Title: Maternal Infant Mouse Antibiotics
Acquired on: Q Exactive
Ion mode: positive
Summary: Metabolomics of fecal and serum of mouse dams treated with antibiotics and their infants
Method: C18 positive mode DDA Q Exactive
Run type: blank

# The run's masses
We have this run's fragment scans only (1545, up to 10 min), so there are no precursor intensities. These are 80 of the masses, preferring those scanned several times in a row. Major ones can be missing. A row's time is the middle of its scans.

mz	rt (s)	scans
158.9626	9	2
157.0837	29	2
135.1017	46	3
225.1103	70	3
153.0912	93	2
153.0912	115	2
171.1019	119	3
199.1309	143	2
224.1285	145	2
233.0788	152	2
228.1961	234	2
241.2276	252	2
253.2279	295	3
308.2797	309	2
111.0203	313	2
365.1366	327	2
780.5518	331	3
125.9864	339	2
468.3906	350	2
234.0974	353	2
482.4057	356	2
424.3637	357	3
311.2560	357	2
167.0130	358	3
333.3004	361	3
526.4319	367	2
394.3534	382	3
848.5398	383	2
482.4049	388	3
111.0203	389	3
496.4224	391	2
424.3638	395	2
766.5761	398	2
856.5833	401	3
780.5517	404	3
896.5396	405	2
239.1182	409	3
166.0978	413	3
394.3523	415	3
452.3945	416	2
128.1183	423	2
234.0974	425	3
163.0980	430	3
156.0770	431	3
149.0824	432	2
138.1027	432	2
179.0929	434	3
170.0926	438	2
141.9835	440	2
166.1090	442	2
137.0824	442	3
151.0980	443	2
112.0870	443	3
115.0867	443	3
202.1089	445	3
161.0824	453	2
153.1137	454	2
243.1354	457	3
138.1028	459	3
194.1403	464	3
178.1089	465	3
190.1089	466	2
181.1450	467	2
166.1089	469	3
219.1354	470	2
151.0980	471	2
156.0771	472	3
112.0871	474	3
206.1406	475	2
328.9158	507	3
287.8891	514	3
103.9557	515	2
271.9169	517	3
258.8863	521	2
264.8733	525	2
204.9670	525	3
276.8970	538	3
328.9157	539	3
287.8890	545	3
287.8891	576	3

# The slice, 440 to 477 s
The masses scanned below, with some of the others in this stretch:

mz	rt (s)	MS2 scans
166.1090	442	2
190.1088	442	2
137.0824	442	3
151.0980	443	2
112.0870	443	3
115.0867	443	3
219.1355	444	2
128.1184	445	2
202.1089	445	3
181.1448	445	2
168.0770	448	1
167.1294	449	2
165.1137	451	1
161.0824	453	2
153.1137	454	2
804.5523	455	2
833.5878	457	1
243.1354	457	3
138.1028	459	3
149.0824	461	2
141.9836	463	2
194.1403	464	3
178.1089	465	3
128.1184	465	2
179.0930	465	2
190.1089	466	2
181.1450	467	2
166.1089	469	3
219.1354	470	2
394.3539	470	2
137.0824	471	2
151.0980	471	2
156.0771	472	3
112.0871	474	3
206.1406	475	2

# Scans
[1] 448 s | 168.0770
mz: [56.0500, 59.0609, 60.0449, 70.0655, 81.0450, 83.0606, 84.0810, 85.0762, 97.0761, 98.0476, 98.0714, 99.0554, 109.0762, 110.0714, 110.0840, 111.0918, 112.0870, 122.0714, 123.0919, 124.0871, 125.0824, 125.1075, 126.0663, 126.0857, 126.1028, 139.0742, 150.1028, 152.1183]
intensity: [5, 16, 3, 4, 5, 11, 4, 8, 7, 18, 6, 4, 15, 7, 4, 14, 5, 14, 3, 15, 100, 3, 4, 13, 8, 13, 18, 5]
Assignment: Ion formula probably C7H10N3O2+. Much of the strong signal is not assigned to this ion.

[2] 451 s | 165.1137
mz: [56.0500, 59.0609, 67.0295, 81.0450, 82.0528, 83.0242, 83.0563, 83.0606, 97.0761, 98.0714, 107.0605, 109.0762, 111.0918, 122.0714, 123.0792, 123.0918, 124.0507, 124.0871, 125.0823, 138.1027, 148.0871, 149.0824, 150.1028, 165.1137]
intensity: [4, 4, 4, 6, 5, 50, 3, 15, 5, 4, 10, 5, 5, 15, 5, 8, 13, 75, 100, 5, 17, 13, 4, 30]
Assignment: Ion formula C8H13N4+; adduct and structure open. Confidence 1.00.
Peak formulas, by exact mass: 165.1137 precursor | 149.0824 C7H9N4+ (CH4 lost) | 148.0871 C8H10N3+ (NH3 lost) | 138.1027 C7H12N3+ (HCN lost) | 125.0823 C5H9N4+ (C3H4 lost) | 124.0871 C6H10N3+ (C2H3N lost) | 123.0918 C7H11N2+ (CH2N2 lost) | 122.0714 C6H8N3+ (C2H5N lost) | 111.0918 C6H11N2+ (C2H2N2 lost) | 109.0762 C6H9N2+ (C2H4N2 lost) | 107.0605 C6H7N2+ (C2H6N2 lost) | 98.0714 C4H8N3+ (C4H5N lost) | 97.0761 C5H9N2+ (C3H4N2 lost) | 83.0606 C4H7N2+ (C4H6N2 lost) | 81.0450 C4H5N2+ (C4H8N2 lost) | 67.0295 C3H3N2+ (C5H10N2 lost) | 56.0500 C3H6N+

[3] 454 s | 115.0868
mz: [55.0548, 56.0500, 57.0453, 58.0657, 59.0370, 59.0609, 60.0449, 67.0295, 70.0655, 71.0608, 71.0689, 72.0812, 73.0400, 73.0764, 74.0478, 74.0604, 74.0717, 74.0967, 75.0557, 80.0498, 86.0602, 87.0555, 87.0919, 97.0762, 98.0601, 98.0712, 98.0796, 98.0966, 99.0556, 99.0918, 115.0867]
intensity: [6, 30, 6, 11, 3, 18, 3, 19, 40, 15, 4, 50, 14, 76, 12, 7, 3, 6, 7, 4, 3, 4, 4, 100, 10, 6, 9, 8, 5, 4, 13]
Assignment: C5H11N2O+; most likely C5H10N2O as [M+H]+. No structure assigned. Confidence 0.89.
Peak formulas, by exact mass: 115.0867 precursor | 99.0556 C4H7N2O+ (CH4 lost) | 98.0601 C5H8NO+ (NH3 lost) | 97.0762 C5H9N2+ (H2O lost) | 87.0919 C4H11N2+ (CO lost) | 80.0498 C5H6N+ (H2O + NH3 lost) | 75.0557 C2H7N2O+ (C3H4 lost) | 74.0604 C3H8NO+ (C2H3N lost) | 73.0764 C3H9N2+ (C2H2O lost) | 73.0400 C2H5N2O+ (C3H6 lost) | 72.0812 C4H10N+ (HNCO lost) | 71.0608 C3H7N2+ (C2H4O lost) | 70.0655 C4H8N+ (CH3NO lost) | 67.0295 C3H3N2+ | 59.0609 C2H7N2+ (C3H4O lost) | 58.0657 C3H8N+ (C2H3NO lost) | 57.0453 C2H5N2+ (C3H6O lost) | 56.0500 C3H6N+ (C2H5NO lost) | 55.0548 C4H7+ (CH4N2O lost)

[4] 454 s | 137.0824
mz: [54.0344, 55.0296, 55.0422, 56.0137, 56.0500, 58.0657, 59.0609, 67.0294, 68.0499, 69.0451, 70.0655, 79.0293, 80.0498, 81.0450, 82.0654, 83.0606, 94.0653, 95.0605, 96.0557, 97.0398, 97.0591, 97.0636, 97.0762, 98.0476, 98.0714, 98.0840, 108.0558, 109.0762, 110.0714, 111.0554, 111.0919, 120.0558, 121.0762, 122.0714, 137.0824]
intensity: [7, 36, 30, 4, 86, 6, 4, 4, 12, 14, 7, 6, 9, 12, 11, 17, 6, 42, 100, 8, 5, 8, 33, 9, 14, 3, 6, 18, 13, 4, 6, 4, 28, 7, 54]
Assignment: Ion formula C6H9N4+; adduct and structure open. Confidence 0.96.
Peak formulas, by exact mass: 137.0824 precursor | 110.0714 C5H8N3+ (HCN lost) | 108.0558 C5H6N3+ (CH3N lost) | 98.0714 C4H8N3+ (C2HN lost) | 97.0762 C5H9N2+ (CN2 lost) | 96.0557 C4H6N3+ (C2H3N lost) | 95.0605 C5H7N2+ (CH2N2 lost) | 83.0606 C4H7N2+ (C2H2N2 lost) | 82.0654 C5H8N+ (CHN3 lost) | 81.0450 C4H5N2+ (C2H4N2 lost) | 80.0498 C5H6N+ (CH3N3 lost) | 79.0293 C4H3N2+ (C2H6N2 lost) | 70.0655 C4H8N+ (C2HN3 lost) | 69.0451 C3H5N2+ (C3H4N2 lost) | 68.0499 C4H6N+ (C2H3N3 lost) | 59.0609 C2H7N2+ (C4H2N2 lost) | 56.0500 C3H6N+ (C3H3N3 lost) | 55.0296 C2H3N2+ (C4H6N2 lost) | 54.0344 C3H4N+ (C3H5N3 lost)

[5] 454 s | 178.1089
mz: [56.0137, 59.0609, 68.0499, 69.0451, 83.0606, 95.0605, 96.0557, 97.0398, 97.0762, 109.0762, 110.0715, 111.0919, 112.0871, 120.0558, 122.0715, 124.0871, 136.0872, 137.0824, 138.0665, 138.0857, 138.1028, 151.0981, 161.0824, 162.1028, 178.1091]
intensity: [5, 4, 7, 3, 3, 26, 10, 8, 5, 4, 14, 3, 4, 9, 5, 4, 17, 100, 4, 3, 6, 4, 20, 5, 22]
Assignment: Ion formula C8H12N5+; adduct and structure open. Confidence 1.00.
Peak formulas, by exact mass: 178.1091 precursor | 161.0824 C8H9N4+ (NH3 lost) | 138.1028 C7H12N3+ (CN2 lost) | 137.0824 C6H9N4+ (C2H3N lost) | 136.0872 C7H10N3+ (CH2N2 lost) | 122.0715 C6H8N3+ (C2H4N2 lost) | 120.0558 C6H6N3+ (C2H6N2 lost) | 110.0715 C5H8N3+ (C3H4N2 lost) | 109.0762 C6H9N2+ (C2H3N3 lost) | 97.0762 C5H9N2+ (C3H3N3 lost) | 96.0557 C4H6N3+ (C4H6N2 lost) | 95.0605 C5H7N2+ (C3H5N3 lost) | 68.0499 C4H6N+

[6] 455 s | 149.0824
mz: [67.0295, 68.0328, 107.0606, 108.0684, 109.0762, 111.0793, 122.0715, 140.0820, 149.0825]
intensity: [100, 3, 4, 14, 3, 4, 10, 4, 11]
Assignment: Ion formula C7H9N4+; adduct and structure open. Confidence 1.00.
Peak formulas, by exact mass: 149.0825 precursor | 122.0715 C6H8N3+ (HCN lost) | 108.0684 C6H8N2+• | 107.0606 C6H7N2+ (CH2N2 lost) | 67.0295 C3H3N2+ (C4H6N2 lost)

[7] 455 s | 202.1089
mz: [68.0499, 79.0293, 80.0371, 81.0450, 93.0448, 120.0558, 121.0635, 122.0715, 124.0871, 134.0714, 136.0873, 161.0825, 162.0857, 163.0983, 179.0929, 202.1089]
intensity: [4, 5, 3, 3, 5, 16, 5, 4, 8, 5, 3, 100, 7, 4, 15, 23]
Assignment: Ion formula C10H12N5+; adduct and structure open. Confidence 0.99.
Peak formulas, by exact mass: 202.1089 precursor | 161.0825 C8H9N4+ (C2H3N lost) | 134.0714 C7H8N3+ (C3H4N2 lost) | 124.0871 C6H10N3+ (C4H2N2 lost) | 120.0558 C6H6N3+ (C4H6N2 lost) | 93.0448 C5H5N2+ | 79.0293 C4H3N2+

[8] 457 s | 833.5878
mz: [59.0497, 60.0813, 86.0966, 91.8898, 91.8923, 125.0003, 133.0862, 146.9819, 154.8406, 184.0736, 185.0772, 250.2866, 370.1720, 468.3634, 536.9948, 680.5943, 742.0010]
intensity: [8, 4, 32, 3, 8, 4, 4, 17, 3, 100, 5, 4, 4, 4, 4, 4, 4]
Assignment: Ion formula probably C46H84NNaO8P+. The selected precursor is its M+1 isotope peak. Confidence 0.62.

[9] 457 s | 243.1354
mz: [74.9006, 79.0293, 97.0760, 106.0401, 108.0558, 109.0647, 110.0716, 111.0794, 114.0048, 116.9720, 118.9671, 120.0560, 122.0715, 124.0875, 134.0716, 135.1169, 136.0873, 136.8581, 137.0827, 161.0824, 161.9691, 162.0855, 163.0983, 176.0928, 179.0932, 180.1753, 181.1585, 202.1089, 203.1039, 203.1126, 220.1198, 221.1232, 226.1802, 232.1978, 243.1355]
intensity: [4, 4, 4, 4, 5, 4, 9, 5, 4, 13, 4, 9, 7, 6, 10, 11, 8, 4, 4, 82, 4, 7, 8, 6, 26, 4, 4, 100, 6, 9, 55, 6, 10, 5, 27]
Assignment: Ion formula C12H15N6+; adduct and structure open. This ion alone may not settle the call. Confidence 0.97.
Peak formulas, by exact mass: 243.1355 precursor | 203.1039 C9H11N6+ (C3H4 lost) | 202.1089 C10H12N5+ (C2H3N lost) | 176.0928 C8H10N5+ (C4H5N lost) | 163.0983 C8H11N4+ (C4H4N2 lost) | 161.0824 C8H9N4+ (C4H6N2 lost) | 137.0827 C6H9N4+ | 136.0873 C7H10N3+ | 134.0716 C7H8N3+ | 124.0875 C6H10N3+ | 122.0715 C6H8N3+ | 120.0560 C6H6N3+ | 110.0716 C5H8N3+ | 108.0558 C5H6N3+ | 97.0760 C5H9N2+

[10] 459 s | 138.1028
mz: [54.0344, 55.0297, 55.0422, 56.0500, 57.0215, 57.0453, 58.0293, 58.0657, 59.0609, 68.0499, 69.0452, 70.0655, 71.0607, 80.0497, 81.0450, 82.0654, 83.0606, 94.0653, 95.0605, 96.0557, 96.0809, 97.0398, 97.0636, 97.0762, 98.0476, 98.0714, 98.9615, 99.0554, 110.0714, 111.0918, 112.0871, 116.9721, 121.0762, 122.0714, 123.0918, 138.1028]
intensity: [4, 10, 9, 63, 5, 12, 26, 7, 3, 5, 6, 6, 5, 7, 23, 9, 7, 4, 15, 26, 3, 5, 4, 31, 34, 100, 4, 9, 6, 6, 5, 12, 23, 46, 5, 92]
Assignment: Ion formula C7H12N3+; adduct and structure open. Confidence 0.98.
Peak formulas, by exact mass: 138.1028 precursor | 122.0714 C6H8N3+ (CH4 lost) | 121.0762 C7H9N2+ (NH3 lost) | 112.0871 C5H10N3+ (C2H2 lost) | 111.0918 C6H11N2+ (HCN lost) | 110.0714 C5H8N3+ (C2H4 lost) | 98.0714 C4H8N3+ (C3H4 lost) | 97.0762 C5H9N2+ (C2H3N lost) | 96.0557 C4H6N3+ (C3H6 lost) | 95.0605 C5H7N2+ (C2H5N lost) | 83.0606 C4H7N2+ (C3H5N lost) | 82.0654 C5H8N+ (C2H4N2 lost) | 81.0450 C4H5N2+ (C3H7N lost) | 80.0497 C5H6N+ (C2H6N2 lost) | 71.0607 C3H7N2+ (C4H5N lost) | 70.0655 C4H8N+ (C3H4N2 lost) | 69.0452 C3H5N2+ (C4H7N lost) | 68.0499 C4H6N+ (C3H6N2 lost) | 58.0657 C3H8N+ (C4H4N2 lost) | 57.0453 C2H5N2+ (C5H7N lost) | 56.0500 C3H6N+ (C4H6N2 lost) | 55.0297 C2H3N2+ (C5H9N lost) | 54.0344 C3H4N+ (C4H8N2 lost)

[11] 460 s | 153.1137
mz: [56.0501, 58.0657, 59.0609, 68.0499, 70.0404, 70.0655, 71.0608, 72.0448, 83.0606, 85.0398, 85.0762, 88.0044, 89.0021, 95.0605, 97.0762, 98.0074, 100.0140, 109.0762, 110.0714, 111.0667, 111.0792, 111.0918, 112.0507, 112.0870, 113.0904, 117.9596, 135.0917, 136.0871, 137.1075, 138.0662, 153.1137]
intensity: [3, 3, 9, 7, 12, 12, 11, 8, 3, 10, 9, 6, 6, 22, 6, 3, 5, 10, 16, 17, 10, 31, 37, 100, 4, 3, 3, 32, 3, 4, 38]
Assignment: Ion formula C7H13N4+; adduct and structure open. Confidence 0.99.
Peak formulas, by exact mass: 153.1137 precursor | 136.0871 C7H10N3+ (NH3 lost) | 112.0870 C5H10N3+ (C2H3N lost) | 111.0918 C6H11N2+ (CH2N2 lost) | 111.0667 C4H7N4+ (C3H6 lost) | 110.0714 C5H8N3+ (C2H5N lost) | 109.0762 C6H9N2+ (CH4N2 lost) | 97.0762 C5H9N2+ (C2H4N2 lost) | 95.0605 C5H7N2+ (C2H6N2 lost) | 85.0762 C4H9N2+ (C3H4N2 lost) | 71.0608 C3H7N2+ (C4H6N2 lost) | 70.0655 C4H8N+ (C3H5N3 lost) | 68.0499 C4H6N+ (C3H7N3 lost) | 59.0609 C2H7N2+ (C5H6N2 lost)

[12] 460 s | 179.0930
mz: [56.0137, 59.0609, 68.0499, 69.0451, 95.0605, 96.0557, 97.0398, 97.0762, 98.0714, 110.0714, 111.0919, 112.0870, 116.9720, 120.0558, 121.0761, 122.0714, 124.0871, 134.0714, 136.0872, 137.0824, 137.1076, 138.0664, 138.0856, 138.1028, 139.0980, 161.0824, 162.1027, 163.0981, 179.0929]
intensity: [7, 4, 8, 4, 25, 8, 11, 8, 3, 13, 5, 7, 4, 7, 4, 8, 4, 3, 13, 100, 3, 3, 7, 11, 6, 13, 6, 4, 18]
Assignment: Ion formula C8H11N4O+; adduct and structure open. Confidence 0.96.
Peak formulas, by exact mass: 179.0929 precursor | 161.0824 C8H9N4+ (H2O lost) | 137.0824 C6H9N4+ (C2H2O lost) | 136.0872 C7H10N3+ (HNCO lost) | 124.0871 C6H10N3+ (C2HNO lost) | 122.0714 C6H8N3+ (C2H3NO lost) | 121.0761 C7H9N2+ (CH2N2O lost) | 120.0558 C6H6N3+ (C2H5NO lost) | 112.0870 C5H10N3+ (C3HNO lost) | 111.0919 C6H11N2+ (C2N2O lost) | 110.0714 C5H8N3+ (C3H3NO lost) | 97.0762 C5H9N2+ (C3H2N2O lost) | 97.0398 C4H5N2O+ (C4H6N2 lost) | 96.0557 C4H6N3+ (C4H5NO lost) | 95.0605 C5H7N2+ (C3H4N2O lost) | 68.0499 C4H6N+ | 59.0609 C2H7N2+ | 56.0137 C2H2NO+

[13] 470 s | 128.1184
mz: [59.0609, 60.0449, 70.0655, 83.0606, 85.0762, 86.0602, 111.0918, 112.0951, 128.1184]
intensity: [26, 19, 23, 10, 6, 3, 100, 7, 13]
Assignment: Ion formula C6H14N3+; adduct and structure open. Confidence 1.00.
Peak formulas, by exact mass: 128.1184 precursor | 111.0918 C6H11N2+ (NH3 lost) | 85.0762 C4H9N2+ (C2H5N lost) | 83.0606 C4H7N2+ (C2H7N lost) | 70.0655 C4H8N+ (C2H6N2 lost) | 59.0609 C2H7N2+ (C4H7N lost)
Possible structures for C6H13N3 [M+H]+ (probability): 0.10 2-(2-methyl-4,5-dihydroimidazol-1-yl)ethanamine, CC1=NCCN1CCN | 0.90 none of these

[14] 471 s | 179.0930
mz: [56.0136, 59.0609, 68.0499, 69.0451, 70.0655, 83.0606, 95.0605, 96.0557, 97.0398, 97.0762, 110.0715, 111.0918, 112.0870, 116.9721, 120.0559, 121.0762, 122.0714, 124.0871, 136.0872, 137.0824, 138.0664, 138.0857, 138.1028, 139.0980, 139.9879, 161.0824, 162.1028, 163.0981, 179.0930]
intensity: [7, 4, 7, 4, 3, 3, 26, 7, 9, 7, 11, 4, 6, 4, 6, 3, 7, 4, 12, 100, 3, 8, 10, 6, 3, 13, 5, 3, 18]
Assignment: Ion formula C8H11N4O+; adduct and structure open. Confidence 0.96.
Peak formulas, by exact mass: 179.0930 precursor | 161.0824 C8H9N4+ (H2O lost) | 137.0824 C6H9N4+ (C2H2O lost) | 136.0872 C7H10N3+ (HNCO lost) | 122.0714 C6H8N3+ (C2H3NO lost) | 120.0559 C6H6N3+ (C2H5NO lost) | 112.0870 C5H10N3+ (C3HNO lost) | 110.0715 C5H8N3+ (C3H3NO lost) | 97.0762 C5H9N2+ (C3H2N2O lost) | 97.0398 C4H5N2O+ (C4H6N2 lost) | 96.0557 C4H6N3+ (C4H5NO lost) | 95.0605 C5H7N2+ (C3H4N2O lost) | 68.0499 C4H6N+ | 56.0136 C2H2NO+

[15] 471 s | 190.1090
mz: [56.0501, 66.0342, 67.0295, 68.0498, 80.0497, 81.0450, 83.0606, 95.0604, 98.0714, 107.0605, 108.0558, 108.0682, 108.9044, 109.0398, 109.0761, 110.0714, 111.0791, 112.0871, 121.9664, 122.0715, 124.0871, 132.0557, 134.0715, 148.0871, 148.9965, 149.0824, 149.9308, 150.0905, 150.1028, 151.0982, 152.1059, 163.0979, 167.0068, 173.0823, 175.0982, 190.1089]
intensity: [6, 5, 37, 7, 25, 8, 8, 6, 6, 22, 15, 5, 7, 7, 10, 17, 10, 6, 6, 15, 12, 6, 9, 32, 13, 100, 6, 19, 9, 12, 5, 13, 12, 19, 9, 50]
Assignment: Ion formula C9H12N5+; adduct and structure open. Confidence 0.99.
Peak formulas, by exact mass: 190.1089 precursor | 173.0823 C9H9N4+ (NH3 lost) | 163.0979 C8H11N4+ (HCN lost) | 151.0982 C7H11N4+ (C2HN lost) | 150.1028 C8H12N3+ (CN2 lost) | 150.0905 C7H10N4+• | 149.0824 C7H9N4+ (C2H3N lost) | 148.0871 C8H10N3+ (CH2N2 lost) | 134.0715 C7H8N3+ (C2H4N2 lost) | 132.0557 C7H6N3+ (C2H6N2 lost) | 124.0871 C6H10N3+ (C3H2N2 lost) | 122.0715 C6H8N3+ (C3H4N2 lost) | 112.0871 C5H10N3+ (C4H2N2 lost) | 110.0714 C5H8N3+ (C4H4N2 lost) | 109.0761 C6H9N2+ (C3H3N3 lost) | 108.0558 C5H6N3+ (C4H6N2 lost) | 107.0605 C6H7N2+ (C3H5N3 lost) | 98.0714 C4H8N3+ (C5H4N2 lost) | 95.0604 C5H7N2+ (C4H5N3 lost) | 83.0606 C4H7N2+ | 81.0450 C4H5N2+ | 80.0497 C5H6N+ | 68.0498 C4H6N+ | 67.0295 C3H3N2+ | 66.0342 C4H4N+ | 56.0501 C3H6N+

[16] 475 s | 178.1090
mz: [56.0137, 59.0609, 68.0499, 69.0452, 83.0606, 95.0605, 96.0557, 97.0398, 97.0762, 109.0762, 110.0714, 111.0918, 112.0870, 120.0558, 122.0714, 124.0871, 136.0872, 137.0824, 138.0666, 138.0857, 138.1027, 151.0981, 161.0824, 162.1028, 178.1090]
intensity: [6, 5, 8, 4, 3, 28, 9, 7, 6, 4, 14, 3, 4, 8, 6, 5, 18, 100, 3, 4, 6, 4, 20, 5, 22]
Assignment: Ion formula C8H12N5+; adduct and structure open. Confidence 1.00.
Peak formulas, by exact mass: 178.1090 precursor | 161.0824 C8H9N4+ (NH3 lost) | 151.0981 C7H11N4+ (HCN lost) | 138.1027 C7H12N3+ (CN2 lost) | 137.0824 C6H9N4+ (C2H3N lost) | 136.0872 C7H10N3+ (CH2N2 lost) | 124.0871 C6H10N3+ (C2H2N2 lost) | 122.0714 C6H8N3+ (C2H4N2 lost) | 120.0558 C6H6N3+ (C2H6N2 lost) | 110.0714 C5H8N3+ (C3H4N2 lost) | 97.0762 C5H9N2+ (C3H3N3 lost) | 96.0557 C4H6N3+ (C4H6N2 lost) | 95.0605 C5H7N2+ (C3H5N3 lost) | 68.0499 C4H6N+ | 59.0609 C2H7N2+

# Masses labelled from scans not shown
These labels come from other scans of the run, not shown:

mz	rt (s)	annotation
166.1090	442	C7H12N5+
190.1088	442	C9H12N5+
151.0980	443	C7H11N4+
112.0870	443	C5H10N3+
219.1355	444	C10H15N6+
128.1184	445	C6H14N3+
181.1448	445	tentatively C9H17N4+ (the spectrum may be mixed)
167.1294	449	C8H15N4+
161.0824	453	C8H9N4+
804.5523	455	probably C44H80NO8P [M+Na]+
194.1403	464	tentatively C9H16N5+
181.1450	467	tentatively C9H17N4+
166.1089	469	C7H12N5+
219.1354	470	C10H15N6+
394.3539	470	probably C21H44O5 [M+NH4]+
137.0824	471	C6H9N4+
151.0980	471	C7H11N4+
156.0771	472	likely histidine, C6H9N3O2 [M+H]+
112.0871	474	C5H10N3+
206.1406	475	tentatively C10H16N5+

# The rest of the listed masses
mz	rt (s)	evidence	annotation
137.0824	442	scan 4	C6H9N4+
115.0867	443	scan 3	probably C5H10N2O [M+H]+
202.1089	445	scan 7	C10H12N5+
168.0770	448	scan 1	tentatively C7H10N3O2+ (the spectrum may be mixed)
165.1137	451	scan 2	C8H13N4+
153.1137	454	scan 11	C7H13N4+
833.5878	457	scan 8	perhaps an isotope peak of C46H84NNaO8P+
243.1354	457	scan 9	probably C12H15N6+
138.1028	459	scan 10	C7H12N3+
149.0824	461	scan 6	C7H9N4+
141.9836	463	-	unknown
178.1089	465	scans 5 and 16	C8H12N5+
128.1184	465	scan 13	C6H14N3+
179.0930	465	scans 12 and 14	C8H11N4O+
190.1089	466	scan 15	C9H12N5+